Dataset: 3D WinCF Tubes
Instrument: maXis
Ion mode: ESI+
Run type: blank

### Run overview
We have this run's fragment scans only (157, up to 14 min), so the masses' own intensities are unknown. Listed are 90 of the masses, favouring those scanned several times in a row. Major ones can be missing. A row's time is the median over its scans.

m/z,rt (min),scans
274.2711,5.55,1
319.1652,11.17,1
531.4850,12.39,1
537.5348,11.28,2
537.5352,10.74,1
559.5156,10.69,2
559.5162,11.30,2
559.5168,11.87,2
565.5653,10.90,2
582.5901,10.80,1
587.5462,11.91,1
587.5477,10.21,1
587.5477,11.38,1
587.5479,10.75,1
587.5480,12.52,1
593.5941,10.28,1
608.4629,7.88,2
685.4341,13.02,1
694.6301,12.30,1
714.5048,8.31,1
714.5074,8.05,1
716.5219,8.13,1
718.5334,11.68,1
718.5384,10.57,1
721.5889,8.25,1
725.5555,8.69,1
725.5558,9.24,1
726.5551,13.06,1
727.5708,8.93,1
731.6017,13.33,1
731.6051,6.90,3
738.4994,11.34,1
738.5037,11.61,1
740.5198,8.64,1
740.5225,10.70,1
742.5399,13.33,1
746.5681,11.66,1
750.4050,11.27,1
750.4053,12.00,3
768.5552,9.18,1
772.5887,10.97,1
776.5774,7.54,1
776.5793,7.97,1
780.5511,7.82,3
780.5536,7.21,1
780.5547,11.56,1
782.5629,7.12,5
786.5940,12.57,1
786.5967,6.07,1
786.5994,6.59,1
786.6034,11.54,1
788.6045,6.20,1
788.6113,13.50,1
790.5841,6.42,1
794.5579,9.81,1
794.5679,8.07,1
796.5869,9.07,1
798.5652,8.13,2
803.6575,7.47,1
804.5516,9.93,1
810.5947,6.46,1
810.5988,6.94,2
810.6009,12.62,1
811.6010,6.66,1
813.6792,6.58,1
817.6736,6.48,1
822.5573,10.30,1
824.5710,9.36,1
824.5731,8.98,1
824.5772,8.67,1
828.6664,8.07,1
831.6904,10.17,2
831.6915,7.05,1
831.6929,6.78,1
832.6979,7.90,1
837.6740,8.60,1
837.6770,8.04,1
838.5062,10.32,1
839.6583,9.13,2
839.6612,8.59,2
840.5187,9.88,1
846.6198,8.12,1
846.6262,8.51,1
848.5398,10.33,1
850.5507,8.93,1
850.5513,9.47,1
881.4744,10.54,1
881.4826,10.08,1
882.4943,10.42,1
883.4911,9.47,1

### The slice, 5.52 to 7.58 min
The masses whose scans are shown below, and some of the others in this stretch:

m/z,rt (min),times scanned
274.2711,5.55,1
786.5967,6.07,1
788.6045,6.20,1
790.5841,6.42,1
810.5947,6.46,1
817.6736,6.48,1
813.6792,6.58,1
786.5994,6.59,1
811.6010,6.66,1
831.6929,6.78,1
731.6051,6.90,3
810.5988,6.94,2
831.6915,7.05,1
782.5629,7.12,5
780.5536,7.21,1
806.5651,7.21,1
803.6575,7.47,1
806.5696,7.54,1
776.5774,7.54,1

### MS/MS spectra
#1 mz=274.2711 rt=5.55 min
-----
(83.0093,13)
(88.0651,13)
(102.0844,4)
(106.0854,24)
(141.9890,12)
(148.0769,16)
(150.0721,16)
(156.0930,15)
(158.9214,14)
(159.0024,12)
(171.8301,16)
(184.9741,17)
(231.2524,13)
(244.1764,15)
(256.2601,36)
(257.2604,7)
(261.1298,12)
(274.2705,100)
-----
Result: Neutral losses: H2O to 256.2601. Formula: undetermined. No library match.

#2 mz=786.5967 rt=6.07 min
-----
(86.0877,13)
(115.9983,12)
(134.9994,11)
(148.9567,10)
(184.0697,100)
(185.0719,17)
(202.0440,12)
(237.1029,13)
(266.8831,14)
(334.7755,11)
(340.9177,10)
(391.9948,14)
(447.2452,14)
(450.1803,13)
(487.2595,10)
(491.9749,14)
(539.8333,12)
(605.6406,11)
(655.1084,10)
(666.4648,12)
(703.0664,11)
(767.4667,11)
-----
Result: Best ion formula, uncertain: C44H85NO8P+.

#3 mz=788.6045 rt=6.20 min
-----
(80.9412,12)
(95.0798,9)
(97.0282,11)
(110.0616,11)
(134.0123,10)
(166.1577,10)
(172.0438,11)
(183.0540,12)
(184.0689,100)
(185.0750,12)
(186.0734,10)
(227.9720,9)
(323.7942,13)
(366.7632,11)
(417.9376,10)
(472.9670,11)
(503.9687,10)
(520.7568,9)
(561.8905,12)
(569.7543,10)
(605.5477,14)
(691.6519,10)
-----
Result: Best ion formula, uncertain: C47H82NO8+. Some main peaks are unassigned, so the spectrum may be mixed.

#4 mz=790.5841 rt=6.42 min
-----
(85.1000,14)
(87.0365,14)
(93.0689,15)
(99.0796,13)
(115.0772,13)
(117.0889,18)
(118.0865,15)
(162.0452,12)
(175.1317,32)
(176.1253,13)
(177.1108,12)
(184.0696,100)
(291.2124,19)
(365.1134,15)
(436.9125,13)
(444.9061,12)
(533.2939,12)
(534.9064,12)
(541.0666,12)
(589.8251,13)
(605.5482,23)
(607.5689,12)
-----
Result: Formula: undetermined. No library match.

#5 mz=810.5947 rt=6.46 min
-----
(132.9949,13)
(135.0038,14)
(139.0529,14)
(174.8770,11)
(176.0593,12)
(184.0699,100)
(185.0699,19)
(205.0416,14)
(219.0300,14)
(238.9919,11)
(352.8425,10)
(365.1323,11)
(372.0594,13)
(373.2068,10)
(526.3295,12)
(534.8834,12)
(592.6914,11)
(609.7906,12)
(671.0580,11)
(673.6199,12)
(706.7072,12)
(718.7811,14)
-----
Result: Best ion formula, uncertain: C46H85NO8P+. A better scan would help confirm this.

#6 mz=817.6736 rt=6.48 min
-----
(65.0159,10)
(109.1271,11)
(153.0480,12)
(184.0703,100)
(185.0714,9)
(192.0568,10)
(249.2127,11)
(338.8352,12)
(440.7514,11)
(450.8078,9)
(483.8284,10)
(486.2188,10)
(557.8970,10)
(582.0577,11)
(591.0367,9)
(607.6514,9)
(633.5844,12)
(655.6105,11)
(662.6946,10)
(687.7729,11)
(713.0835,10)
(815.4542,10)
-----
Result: Best ion formula, uncertain: C46H94N2O7P+. A better scan would help confirm this.

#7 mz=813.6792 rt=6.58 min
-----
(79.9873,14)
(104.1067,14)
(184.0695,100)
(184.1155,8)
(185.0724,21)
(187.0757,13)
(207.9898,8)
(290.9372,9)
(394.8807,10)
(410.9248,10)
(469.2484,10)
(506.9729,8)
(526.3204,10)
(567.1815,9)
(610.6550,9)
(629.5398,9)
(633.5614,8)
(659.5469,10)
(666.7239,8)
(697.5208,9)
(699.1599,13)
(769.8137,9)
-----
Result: Best ion formula, uncertain: C47H94N2O6P+. A better scan would help confirm this.

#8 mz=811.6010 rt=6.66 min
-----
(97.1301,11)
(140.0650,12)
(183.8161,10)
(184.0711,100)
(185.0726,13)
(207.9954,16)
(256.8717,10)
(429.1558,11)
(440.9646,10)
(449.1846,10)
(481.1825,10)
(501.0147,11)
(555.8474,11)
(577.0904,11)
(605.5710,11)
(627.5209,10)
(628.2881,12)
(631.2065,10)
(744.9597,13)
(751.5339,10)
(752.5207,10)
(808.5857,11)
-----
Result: Best ion formula, uncertain: C46H85NO8P+. The selected precursor is its M+1 isotope peak.

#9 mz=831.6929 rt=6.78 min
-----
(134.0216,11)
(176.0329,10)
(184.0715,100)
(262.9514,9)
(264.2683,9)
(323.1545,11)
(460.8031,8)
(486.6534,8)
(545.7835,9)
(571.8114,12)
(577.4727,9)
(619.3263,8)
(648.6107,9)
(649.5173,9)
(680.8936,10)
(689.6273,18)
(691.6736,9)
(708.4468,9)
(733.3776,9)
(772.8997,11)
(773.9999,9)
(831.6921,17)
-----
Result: Tentatively the lipid SM 42:0;O4 (C47H97N2O8P, [M+H-H2O]+). Confidence 0.57.
Peaks: m/z 831.6921 precursor; m/z 649.5173 C36H74O7P+ (C11H22N2 lost); m/z 648.6107 C45H78NO+; m/z 264.2683 C18H34N+; m/z 176.0329 C9H6NO3+

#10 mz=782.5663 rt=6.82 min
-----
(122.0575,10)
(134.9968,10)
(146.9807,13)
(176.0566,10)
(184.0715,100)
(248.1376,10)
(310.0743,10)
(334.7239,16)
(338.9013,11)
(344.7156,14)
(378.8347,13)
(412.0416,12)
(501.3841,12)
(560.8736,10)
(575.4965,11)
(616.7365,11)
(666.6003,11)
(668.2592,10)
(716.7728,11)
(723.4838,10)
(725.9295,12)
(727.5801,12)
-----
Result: Likely the lipid PC 36:4 (C44H80NO8P, [M+H]+). Confidence 0.74.
Peaks: m/z 666.6003 C41H80NO5+ (C3HO3P lost)

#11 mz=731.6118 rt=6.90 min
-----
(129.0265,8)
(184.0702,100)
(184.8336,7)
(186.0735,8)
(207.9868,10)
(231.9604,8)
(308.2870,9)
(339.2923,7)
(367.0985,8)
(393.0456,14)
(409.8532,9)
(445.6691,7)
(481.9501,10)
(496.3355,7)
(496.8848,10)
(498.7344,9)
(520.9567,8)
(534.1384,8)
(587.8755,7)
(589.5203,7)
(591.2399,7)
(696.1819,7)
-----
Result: Composition C41H84N2O6P+; not identified further. A better scan would help confirm this.

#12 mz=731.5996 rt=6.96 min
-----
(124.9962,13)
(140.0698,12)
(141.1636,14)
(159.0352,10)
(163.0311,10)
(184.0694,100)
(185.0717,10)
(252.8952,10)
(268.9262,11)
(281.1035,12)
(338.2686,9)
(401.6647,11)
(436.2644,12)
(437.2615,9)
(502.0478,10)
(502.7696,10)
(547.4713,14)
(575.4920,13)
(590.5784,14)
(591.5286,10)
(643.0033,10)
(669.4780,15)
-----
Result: Best ion formula, uncertain: C41H84N2O6P+. A better scan would help confirm this.

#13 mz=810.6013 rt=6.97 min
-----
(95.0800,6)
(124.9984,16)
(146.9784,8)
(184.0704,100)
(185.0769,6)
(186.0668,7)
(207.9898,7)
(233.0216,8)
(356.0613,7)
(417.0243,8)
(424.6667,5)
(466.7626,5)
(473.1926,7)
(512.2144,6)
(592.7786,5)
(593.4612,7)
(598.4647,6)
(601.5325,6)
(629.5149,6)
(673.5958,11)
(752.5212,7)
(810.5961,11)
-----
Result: Composition C46H85NO8P+; not identified further.

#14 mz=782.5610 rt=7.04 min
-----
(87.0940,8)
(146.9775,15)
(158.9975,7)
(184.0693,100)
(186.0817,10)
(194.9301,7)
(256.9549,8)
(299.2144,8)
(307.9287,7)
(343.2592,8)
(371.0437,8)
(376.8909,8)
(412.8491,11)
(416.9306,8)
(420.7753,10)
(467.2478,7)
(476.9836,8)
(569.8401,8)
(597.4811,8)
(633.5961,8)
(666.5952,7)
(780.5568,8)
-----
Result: Formula: undetermined. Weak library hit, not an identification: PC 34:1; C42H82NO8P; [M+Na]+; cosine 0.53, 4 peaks.

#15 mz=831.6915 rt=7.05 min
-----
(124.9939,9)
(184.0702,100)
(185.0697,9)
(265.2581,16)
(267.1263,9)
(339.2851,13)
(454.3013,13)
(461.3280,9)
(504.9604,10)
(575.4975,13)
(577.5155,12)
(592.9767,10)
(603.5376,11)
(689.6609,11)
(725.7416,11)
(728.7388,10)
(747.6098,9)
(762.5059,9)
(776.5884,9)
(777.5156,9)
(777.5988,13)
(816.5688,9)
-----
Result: Best ion formula, uncertain: C47H96N2O7P+. A better scan would help confirm this.

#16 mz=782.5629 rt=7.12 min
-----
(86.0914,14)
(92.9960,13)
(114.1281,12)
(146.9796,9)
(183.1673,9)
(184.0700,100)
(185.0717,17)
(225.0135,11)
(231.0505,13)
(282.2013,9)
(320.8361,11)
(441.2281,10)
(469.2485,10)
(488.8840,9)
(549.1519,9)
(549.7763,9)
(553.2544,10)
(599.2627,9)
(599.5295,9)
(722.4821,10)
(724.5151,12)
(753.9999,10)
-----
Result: Best ion formula, uncertain: C44H81NO8P+.

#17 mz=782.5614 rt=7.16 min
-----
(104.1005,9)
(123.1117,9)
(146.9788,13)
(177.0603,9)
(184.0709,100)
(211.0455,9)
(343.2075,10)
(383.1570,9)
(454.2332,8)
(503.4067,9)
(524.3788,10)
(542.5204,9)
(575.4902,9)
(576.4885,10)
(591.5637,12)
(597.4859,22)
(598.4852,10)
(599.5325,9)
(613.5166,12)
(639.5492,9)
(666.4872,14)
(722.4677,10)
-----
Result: Likely the lipid PC 36:4 (C44H80NO8P, [M+H]+). A better scan would help confirm this. Confidence 0.73.
Peaks: m/z 613.5166 C40H69O4+ (C4H12NO4P lost); m/z 503.4067 C32H55O4+; m/z 454.2332 C23H37NO6P+

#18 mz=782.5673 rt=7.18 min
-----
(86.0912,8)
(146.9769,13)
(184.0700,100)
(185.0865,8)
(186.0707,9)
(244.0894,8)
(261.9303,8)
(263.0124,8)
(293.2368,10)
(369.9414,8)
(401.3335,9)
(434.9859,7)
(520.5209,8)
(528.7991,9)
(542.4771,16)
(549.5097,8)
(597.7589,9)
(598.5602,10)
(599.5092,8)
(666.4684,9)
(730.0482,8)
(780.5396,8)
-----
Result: Best ion formula, uncertain: C44H81NO8P+.

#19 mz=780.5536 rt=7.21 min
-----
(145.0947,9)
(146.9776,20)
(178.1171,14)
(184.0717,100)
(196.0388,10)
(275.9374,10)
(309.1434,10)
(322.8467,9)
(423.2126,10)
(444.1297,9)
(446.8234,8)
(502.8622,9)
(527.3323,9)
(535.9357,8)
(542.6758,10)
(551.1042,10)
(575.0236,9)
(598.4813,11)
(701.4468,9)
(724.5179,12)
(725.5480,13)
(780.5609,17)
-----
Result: Likely the lipid PC 36:5 (C44H78NO8P, [M+H]+). Confidence 0.74.
Peaks: m/z 725.5480 C42H78O7P+ (C2HNO lost); m/z 309.1434 C13H26O6P+

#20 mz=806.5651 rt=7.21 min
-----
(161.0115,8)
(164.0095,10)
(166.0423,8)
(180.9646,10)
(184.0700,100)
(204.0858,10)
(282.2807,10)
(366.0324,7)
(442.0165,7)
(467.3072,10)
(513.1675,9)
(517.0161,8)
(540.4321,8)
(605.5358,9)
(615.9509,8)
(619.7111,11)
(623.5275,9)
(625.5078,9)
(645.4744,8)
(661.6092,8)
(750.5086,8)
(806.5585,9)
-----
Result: Best ion formula, uncertain: C46H81NO8P+.

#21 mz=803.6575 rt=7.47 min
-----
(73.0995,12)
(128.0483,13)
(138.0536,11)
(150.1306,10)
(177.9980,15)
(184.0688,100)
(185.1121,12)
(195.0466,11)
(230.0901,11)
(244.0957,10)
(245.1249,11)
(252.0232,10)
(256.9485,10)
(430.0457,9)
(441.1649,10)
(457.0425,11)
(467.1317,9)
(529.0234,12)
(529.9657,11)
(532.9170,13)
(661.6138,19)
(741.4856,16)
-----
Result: Best ion formula, uncertain: C45H92N2O7P+. A better scan would help confirm this.

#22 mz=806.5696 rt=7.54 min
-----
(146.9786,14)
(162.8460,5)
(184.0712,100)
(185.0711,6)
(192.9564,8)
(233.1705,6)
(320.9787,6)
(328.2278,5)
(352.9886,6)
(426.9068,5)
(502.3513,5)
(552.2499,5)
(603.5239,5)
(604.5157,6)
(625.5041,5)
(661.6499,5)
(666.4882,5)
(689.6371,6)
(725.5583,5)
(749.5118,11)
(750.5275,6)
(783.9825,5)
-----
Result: Likely the lipid PC 38:6 (C46H80NO8P, [M+H]+). Confidence 0.76.
Peaks: m/z 749.5118 C43H74O8P+ (C3H7N lost); m/z 328.2278 C21H30NO2+

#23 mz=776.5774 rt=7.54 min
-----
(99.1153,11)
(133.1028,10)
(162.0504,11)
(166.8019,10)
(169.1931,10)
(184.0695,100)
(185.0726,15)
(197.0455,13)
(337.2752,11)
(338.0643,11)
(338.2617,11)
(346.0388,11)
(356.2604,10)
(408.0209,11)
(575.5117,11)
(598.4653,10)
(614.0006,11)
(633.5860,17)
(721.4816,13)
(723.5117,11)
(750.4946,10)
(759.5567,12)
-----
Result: Best ion formula, uncertain: C42H83NO9P+. A better scan would help confirm this.

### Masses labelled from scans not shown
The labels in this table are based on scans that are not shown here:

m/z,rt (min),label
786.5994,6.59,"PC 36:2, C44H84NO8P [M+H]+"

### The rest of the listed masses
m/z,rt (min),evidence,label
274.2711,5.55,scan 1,unassigned
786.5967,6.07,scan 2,tentatively C44H85NO8P+
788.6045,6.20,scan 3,tentatively C47H82NO8+ (the spectrum may be mixed)
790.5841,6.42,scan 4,unassigned
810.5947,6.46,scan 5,tentatively C46H85NO8P+
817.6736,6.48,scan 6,tentatively C46H94N2O7P+
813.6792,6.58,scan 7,tentatively C47H94N2O6P+
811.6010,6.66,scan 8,perhaps an isotope peak of C46H85NO8P+
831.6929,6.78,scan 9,"tentatively SM 42:0;O4, C47H97N2O8P [M+H-H2O]+"
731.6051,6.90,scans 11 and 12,probably C41H84N2O6P+
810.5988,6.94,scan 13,probably C46H85NO8P+
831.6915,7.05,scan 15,tentatively C47H96N2O7P+
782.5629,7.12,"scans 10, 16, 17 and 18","likely PC 36:4, C44H80NO8P [M+H]+"
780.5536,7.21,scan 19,"likely PC 36:5, C44H78NO8P [M+H]+"
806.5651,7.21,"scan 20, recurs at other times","tentatively C46H81NO8P+ (perhaps background, or a peak's tail)"
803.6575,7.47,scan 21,tentatively C45H92N2O7P+
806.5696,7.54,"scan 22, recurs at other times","likely PC 38:6, C46H80NO8P [M+H]+ (perhaps background, or a peak's tail)"
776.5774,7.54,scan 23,tentatively C42H83NO9P+